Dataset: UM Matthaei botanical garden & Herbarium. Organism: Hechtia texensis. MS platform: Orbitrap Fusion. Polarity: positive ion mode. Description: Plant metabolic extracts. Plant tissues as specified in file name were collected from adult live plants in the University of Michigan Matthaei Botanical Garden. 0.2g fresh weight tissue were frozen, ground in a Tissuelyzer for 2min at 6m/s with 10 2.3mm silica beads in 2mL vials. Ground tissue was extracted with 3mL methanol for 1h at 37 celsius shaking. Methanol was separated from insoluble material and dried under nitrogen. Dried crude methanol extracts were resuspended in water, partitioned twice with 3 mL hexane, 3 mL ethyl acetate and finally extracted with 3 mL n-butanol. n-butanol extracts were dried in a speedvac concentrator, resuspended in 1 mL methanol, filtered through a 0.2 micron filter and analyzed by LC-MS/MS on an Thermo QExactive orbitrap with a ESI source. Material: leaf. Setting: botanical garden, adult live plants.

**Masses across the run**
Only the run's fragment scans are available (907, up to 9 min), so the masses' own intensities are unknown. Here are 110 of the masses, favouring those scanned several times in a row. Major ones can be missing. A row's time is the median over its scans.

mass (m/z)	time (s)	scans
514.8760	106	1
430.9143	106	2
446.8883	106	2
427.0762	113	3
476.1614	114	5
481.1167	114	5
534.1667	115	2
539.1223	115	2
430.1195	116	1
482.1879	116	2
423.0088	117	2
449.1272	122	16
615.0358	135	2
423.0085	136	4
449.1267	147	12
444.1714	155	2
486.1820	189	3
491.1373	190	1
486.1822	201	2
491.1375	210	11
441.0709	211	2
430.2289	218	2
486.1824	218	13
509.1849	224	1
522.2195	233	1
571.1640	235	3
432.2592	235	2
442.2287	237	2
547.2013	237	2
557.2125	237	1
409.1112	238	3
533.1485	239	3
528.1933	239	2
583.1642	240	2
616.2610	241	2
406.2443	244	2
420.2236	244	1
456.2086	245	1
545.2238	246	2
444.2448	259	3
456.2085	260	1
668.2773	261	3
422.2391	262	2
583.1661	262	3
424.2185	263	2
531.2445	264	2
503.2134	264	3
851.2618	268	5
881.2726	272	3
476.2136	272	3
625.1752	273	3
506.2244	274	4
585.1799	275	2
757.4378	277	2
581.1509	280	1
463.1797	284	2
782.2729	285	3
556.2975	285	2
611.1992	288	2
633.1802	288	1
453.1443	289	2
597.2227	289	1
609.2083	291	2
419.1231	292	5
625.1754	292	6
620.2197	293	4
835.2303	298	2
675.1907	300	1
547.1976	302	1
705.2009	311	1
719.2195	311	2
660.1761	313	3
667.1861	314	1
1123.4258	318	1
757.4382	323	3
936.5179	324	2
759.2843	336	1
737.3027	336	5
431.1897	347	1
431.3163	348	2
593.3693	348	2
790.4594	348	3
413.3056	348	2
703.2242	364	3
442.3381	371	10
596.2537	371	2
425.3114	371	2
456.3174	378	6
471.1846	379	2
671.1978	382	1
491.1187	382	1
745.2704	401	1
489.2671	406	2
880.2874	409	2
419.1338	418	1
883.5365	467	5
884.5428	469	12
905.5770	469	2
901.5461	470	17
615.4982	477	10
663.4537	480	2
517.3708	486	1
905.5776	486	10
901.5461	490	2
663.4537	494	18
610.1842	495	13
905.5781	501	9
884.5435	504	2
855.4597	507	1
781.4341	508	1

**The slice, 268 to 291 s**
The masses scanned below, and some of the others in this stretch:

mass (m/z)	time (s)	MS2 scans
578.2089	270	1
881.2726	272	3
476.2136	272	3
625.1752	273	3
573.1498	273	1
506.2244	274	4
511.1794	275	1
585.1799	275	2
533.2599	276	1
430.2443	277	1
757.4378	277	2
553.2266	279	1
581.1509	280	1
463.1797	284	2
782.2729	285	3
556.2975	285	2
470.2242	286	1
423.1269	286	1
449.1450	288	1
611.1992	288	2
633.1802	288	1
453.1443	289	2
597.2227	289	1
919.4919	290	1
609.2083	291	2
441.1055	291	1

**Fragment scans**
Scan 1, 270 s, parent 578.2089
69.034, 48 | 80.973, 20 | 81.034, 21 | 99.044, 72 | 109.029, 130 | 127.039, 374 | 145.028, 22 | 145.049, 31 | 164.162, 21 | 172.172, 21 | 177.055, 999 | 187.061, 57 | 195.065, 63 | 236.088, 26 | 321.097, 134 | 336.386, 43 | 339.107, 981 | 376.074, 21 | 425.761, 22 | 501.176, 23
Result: Tentatively COc1cc(C=CC(=O)OCC2OC(CO)(OC3OC(COC(C)=O)C(O)C(O)C3O)C(O)C2O)ccc1O or a related isomer (C24H32O15, [M+NH4]+). (p = 0.53).
Peak assignments:
339.107: C16H19O8+
321.097: C16H17O7+
195.065: C10H11O4+
187.061: C8H11O5+
177.055: C10H9O3+
127.039: C6H7O3+
109.029: C6H5O2+
99.044: C5H7O2+
69.034: C4H5O+
Chance of each structure for C24H32O15 [M+NH4]+:
COc1cc(C=CC(=O)OCC2OC(CO)(OC3OC(COC(C)=O)C(O)C(O)C3O)C(O)C2O)ccc1O (23%)
other (77%)

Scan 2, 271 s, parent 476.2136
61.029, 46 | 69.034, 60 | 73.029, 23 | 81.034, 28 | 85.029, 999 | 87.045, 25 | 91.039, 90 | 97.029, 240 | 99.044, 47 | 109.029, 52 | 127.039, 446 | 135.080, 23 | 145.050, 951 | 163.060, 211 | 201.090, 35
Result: C21H30O11, seen as [M+NH4]+. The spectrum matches 2-(hydroxymethyl)-6-[[3,4,5-trihydroxy-6-(4-prop-2-enylphenoxy)oxan-2-yl]methoxy]oxane-3,4,5-triol, C=CCc1ccc(OC2OC(COC3OC(CO)C(O)C(O)C3O)C(O)C(O)C2O)cc1 (MSI level 2). Isomers are not excluded.
Peak assignments:
201.090: C13H13O2+
163.060: C6H11O5+
145.050: C6H9O4+
135.080: C9H11O+
127.039: C6H7O3+
109.029: C6H5O2+
99.044: C5H7O2+
97.029: C5H5O2+
91.039: C3H7O3+
85.029: C4H5O2+
69.034: C4H5O+
61.029: C2H5O2+

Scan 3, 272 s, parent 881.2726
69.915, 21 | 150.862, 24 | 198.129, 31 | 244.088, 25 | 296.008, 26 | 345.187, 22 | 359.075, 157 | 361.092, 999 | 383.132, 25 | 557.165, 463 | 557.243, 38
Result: C40H49O22+; most likely C40H48O22 as [M+H]+. No structure assigned. (p = 0.86).
Peak assignments:
557.165: C28H29O12+
361.092: C18H17O8+
359.075: C18H15O8+

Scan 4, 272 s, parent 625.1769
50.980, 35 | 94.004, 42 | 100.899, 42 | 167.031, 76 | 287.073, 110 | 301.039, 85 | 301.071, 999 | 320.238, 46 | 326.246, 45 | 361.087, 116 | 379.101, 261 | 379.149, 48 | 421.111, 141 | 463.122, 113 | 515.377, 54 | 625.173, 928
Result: Tentative composition C28H33O16+. (p = 0.65).
Peak assignments:
625.173: C28H33O16+ (precursor)
463.122: C22H23O11+ (loss of C6H10O5)
421.111: C20H21O10+
379.101: C18H19O9+
301.071: C16H13O6+

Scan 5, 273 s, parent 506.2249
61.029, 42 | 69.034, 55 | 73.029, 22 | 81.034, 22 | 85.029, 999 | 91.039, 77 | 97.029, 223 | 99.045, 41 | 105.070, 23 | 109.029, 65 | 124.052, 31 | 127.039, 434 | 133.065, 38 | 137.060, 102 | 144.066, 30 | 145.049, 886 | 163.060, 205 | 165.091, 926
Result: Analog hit: a known compound | C=CCc1ccc(OC2OC(COC3OC(CO)C(O)C(O)C3O)C(O)C(O)C2O)c(O)c1 | [M+NH4]+ | delta +14.0157 | +CH2. That gives C22H32O12 ([M+NH4]+). Reads as one more CH2 (methylated form or homolog). The link is tentative.
Peak assignments:
165.091: C10H13O2+
163.060: C6H11O5+
145.049: C6H9O4+
137.060: C8H9O2+
133.065: C9H9O+
127.039: C6H7O3+
109.029: C6H5O2+
105.070: C8H9+
99.045: C5H7O2+
97.029: C5H5O2+
91.039: C3H7O3+
85.029: C4H5O2+
81.034: C5H5O+
73.029: C3H5O2+
69.034: C4H5O+
61.029: C2H5O2+

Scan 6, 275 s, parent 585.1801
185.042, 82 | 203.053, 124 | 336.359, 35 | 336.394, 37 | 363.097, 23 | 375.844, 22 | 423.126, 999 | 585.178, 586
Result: Likely Glomeratose A, COc1cc(C=CC(=O)OC2C(O)C(CO)OC2(CO)OC2OC(CO)C(O)C(O)C2O)cc(OC)c1OC or a close isomer (C24H34O15, [M+Na]+). (p = 0.71).
Peak assignments:
585.178: C24H34NaO15+ (precursor)
423.126: C18H24NaO10+ (loss of C6H10O5)
203.053: C6H12NaO6+
185.042: C6H10NaO5+
Chance of each structure for C24H34O15 [M+Na]+:
Glomeratose A, COc1cc(C=CC(=O)OC2C(O)C(CO)OC2(CO)OC2OC(CO)C(O)C(O)C2O)cc(OC)c1OC (23%)
COc1cc(C=CC(=O)OCC2OC(OC3(CO)OC(CO)C(O)C3O)C(O)C(O)C2O)cc(OC)c1OC (3%)
other (74%)

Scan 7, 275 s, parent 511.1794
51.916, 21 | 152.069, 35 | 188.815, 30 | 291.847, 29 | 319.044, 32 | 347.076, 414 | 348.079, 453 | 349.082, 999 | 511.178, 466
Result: Comes out with scan 5, and together they fit one molecule, C22H32O12, as [M+NH4]+ there and [M+Na]+ here. The ion is then C22H32NaO12+.

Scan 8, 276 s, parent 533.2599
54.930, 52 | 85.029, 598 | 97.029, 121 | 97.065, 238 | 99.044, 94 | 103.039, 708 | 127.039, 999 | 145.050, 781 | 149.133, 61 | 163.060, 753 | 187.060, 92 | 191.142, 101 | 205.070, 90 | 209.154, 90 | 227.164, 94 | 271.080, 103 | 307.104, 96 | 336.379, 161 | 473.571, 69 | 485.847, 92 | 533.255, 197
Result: C25H41O12+; most likely C25H40O12 as [M+H]+. No structure assigned. (p = 0.95).
Peak assignments:
533.255: C25H41O12+ (precursor)
307.104: C12H19O9+
271.080: C12H15O7+
227.164: C13H23O3+
209.154: C13H21O2+
187.060: C8H11O5+
163.060: C6H11O5+
149.133: C11H17+
145.050: C6H9O4+
127.039: C6H7O3+
103.039: C4H7O3+
99.044: C5H7O2+
97.065: C6H9O+
97.029: C5H5O2+
85.029: C4H5O2+

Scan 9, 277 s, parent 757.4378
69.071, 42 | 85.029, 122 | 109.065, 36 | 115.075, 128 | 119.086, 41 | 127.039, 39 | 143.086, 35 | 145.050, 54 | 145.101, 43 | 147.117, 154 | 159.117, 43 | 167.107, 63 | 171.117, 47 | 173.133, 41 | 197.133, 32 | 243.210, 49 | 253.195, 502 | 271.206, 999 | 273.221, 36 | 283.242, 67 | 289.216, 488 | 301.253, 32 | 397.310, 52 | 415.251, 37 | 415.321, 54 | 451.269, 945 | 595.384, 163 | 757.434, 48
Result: C39H65O14+; most likely C39H64O14 as [M+H]+. No structure assigned. (p = 0.95). Class: Steroids and steroid derivatives.
Peak assignments:
757.434: C39H65O14+ (precursor)
595.384: C33H55O9+ (loss of C6H10O5)
451.269: C25H39O7+
415.321: C27H43O3+
397.310: C27H41O2+
289.216: C19H29O2+
283.242: C21H31+
271.206: C19H27O+
253.195: C19H25+
243.210: C18H27+
173.133: C13H17+
171.117: C13H15+
167.107: C10H15O2+
159.117: C12H15+
147.117: C11H15+
145.101: C11H13+
145.050: C6H9O4+
119.086: C9H11+
115.075: C6H11O2+
85.029: C4H5O2+
69.071: C5H9+

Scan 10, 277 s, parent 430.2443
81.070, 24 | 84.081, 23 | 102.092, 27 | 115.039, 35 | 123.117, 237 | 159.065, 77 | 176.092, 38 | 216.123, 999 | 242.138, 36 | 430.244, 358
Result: [M+H]+ of C21H35NO8, probably COC(=O)CCC(=O)OCCN1C(C)(C)CC(OC(=O)CCC(=O)OC)CC1(C)C. (p = 0.77). Class: Carboxylic acids and derivatives.
Peak assignments:
430.244: C21H36NO8+ (precursor)
216.123: C10H18NO4+
159.065: C7H11O4+ (piece *CCOC(=O)CCC(=O)OC)
123.117: C9H15+
Chance of each structure for C21H35NO8 [M+H]+:
COC(=O)CCC(=O)OCCN1C(C)(C)CC(OC(=O)CCC(=O)OC)CC1(C)C (77%)
other (23%)

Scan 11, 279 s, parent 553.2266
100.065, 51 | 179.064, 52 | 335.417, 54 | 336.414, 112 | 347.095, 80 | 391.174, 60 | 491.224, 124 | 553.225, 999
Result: Composition C25H38NaO12+; not identified further. A better scan would help confirm this.

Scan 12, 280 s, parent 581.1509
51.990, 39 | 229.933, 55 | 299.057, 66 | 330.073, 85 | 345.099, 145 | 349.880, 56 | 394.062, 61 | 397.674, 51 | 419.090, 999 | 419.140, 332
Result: Tentative composition C26H29O15+. Much of the strong signal is not assigned to this ion.

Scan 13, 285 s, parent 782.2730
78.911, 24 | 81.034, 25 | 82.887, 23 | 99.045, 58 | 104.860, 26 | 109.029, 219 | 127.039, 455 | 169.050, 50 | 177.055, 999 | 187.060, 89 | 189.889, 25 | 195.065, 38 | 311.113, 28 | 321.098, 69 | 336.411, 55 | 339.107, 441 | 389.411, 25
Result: C32H48NO21+; most likely C32H44O21 as [M+NH4]+. No structure assigned. (p = 0.99).
Peak assignments:
339.107: C16H19O8+
321.098: C16H17O7+
187.060: C8H11O5+
177.055: C10H9O3+
169.050: C8H9O4+
127.039: C6H7O3+
109.029: C6H5O2+
99.045: C5H7O2+

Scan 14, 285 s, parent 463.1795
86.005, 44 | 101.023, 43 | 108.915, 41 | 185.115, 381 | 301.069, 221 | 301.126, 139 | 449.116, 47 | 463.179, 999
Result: C18H32NaO12+; most likely C18H32O12 as [M+Na]+. No structure assigned. A better scan would help confirm this. (p = 0.88).
Peak assignments:
463.179: C18H32NaO12+ (precursor)
301.126: C12H22NaO7+ (loss of C6H10O5)
185.115: C8H18NaO3+
101.023: C4H5O3+

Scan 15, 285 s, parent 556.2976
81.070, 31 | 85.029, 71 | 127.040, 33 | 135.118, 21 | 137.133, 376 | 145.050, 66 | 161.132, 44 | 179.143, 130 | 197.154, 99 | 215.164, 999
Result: C24H46NO13+; most likely C24H42O13 as [M+NH4]+. No structure assigned. (p = 0.99).
Peak assignments:
215.164: C12H23O3+
197.154: C12H21O2+
179.143: C12H19O+
161.132: C12H17+
145.050: C6H9O4+
137.133: C10H17+
85.029: C4H5O2+

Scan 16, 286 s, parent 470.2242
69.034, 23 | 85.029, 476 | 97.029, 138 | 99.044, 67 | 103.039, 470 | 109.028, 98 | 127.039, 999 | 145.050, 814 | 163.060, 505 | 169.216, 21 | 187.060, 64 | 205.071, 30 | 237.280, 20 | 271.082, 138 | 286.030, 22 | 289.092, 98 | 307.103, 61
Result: C19H36NO12+; most likely C19H32O12 as [M+NH4]+. No structure assigned. (p = 0.99).
Peak assignments:
307.103: C12H19O9+ (loss of C7H17NO3)
187.060: C8H11O5+
163.060: C6H11O5+
145.050: C6H9O4+
127.039: C6H7O3+
109.028: C6H5O2+
103.039: C4H7O3+
99.044: C5H7O2+
97.029: C5H5O2+
85.029: C4H5O2+

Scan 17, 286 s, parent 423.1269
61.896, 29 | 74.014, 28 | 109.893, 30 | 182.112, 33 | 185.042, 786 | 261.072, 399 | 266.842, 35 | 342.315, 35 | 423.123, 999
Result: Candidate ion formulas, none certain: C24H23O5S+ 0.21. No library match.

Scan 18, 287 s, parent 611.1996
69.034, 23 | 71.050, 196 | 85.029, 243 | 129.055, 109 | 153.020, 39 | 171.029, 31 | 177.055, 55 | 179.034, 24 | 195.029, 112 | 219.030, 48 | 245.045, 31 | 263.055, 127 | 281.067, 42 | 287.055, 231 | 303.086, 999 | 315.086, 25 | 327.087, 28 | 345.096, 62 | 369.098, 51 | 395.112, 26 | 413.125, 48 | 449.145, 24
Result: Neutral formula C28H34O15 ([M+H]+); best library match Neohesperidin, SMILES COc1ccc(C2CC(=O)c3c(O)cc(OC4OC(CO)C(O)C(O)C4OC4OC(C)C(O)C(O)C4O)cc3O2)cc1O. Ambiguous: Hesperidin (COc1ccc(C2CC(=O)c3c(O)cc(OC4OC(COC5OC(C)C(O)C(O)C5O)C(O)C(O)C4O)cc3O2)cc1O) fits too.
Peak assignments:
449.145: C22H25O10+ (loss of C6H10O5)
413.125: C22H21O8+ (loss of C6H14O7)
369.098: C20H17O7+
345.096: C18H17O7+
327.087: C18H15O6+
315.086: C17H15O6+
303.086: C16H15O6+
281.067: C13H13O7+
263.055: C13H11O6+
245.045: C13H9O5+
219.030: C11H7O5+
195.029: C9H7O5+
179.034: C9H7O4+
177.055: C10H9O3+
171.029: C7H7O5+
129.055: C6H9O3+
85.029: C4H5O2+
71.050: C4H7O+
69.034: C4H5O+

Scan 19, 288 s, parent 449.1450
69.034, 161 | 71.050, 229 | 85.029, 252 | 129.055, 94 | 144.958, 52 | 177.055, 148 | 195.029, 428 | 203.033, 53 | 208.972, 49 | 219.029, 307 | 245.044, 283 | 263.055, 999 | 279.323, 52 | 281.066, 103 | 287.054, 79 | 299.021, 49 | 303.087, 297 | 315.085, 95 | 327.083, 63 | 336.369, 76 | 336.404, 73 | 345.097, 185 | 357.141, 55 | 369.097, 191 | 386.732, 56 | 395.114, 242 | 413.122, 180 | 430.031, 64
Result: C22H25O10+; most likely C22H24O10 as [M+H]+. No structure assigned. (p = 0.97).
Peak assignments:
413.122: C22H21O8+ (loss of 2 H2O)
395.114: C22H19O7+ (loss of 3 H2O)
369.097: C20H17O7+
345.097: C18H17O7+ (loss of C4H8O3)
315.085: C17H15O6+ (loss of C5H10O4)
303.087: C16H15O6+ (loss of C6H10O4)
287.054: C15H11O6+ (loss of C7H14O4)
281.066: C13H13O7+ (loss of C9H12O3)
263.055: C13H11O6+ (loss of C9H14O4)
245.044: C13H9O5+
219.029: C11H7O5+
203.033: C11H7O4+
195.029: C9H7O5+
177.055: C10H9O3+
129.055: C6H9O3+
85.029: C4H5O2+
71.050: C4H7O+
69.034: C4H5O+

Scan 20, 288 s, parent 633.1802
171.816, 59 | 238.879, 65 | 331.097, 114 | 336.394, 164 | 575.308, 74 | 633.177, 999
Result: Comes out with scan 18, and together they fit one molecule, C28H34O15, as [M+H]+ there and [M+Na]+ here. That would make the ion C28H34NaO15+.

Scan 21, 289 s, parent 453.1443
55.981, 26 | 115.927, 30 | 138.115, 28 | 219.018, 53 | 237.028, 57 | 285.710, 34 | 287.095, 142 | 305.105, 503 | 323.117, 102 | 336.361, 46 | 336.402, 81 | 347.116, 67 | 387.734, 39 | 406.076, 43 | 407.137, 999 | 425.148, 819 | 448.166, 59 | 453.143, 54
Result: Precursor loses CO to 425.148. Candidate ion formulas, none certain: C19H25N4O7S+ 0.43. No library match.

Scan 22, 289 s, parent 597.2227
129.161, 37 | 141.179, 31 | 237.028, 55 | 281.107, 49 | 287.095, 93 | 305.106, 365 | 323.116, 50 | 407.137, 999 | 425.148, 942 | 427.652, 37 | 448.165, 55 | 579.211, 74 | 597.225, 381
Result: Candidate ion formulas, none certain: C34H33N2O8+ 0.24. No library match.

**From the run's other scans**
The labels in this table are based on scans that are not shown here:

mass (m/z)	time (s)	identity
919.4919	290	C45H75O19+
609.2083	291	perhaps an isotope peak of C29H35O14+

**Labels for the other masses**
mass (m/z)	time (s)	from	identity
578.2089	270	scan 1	tentatively COc1cc(C=CC(=O)OCC2OC(CO)(OC3OC(COC(C)=O)C(O)C(O)C3O)C(O)C2O)ccc1O or an isomer, C24H32O15 [M+NH4]+
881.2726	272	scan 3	probably C40H48O22 [M+H]+
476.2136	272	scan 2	putatively 2-(hydroxymethyl)-6-[[3,4,5-trihydroxy-6-(4-prop-2-enylphenoxy)oxan-2-yl]methoxy]oxane-3,4,5-triol or an isomer, C21H30O11 [M+NH4]+
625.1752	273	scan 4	tentatively C28H33O16+
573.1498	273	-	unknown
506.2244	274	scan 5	probably C22H32O12 [M+NH4]+
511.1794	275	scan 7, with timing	probably [M+Na]+ of the molecule that gives 506.2244 (C22H32O12)
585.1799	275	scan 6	likely Glomeratose A or an isomer, C24H34O15 [M+Na]+
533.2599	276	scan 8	probably C25H40O12 [M+H]+
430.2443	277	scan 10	likely COC(=O)CCC(=O)OCCN1C(C)(C)CC(OC(=O)CCC(=O)OC)CC1(C)C, C21H35NO8 [M+H]+, usually a lab contaminant
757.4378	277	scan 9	probably C39H64O14 [M+H]+
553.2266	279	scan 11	probably C25H38NaO12+
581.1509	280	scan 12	tentatively C26H29O15+ (the spectrum may be mixed)
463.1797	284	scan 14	probably C18H32O12 [M+Na]+
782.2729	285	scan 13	probably C32H44O21 [M+NH4]+
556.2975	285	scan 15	probably C24H42O13 [M+NH4]+
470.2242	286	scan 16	probably C19H32O12 [M+NH4]+
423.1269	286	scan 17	unknown
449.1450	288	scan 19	probably C22H24O10 [M+H]+
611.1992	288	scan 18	putatively Neohesperidin or an isomer, C28H34O15 [M+H]+
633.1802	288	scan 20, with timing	probably [M+Na]+ of the molecule that gives 611.1992 (putatively Neohesperidin or an isomer)
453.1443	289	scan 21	unknown
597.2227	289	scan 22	unknown
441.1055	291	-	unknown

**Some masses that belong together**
- At 274 s, 2 masses probably come from one molecule, C22H32O12: 506.2244 [M+NH4]+ and 511.1794 [M+Na]+.
- At 288 s, 2 masses probably come from one molecule, putatively Neohesperidin or an isomer (C28H34O15): 611.1992 [M+H]+ and 633.1802 [M+Na]+.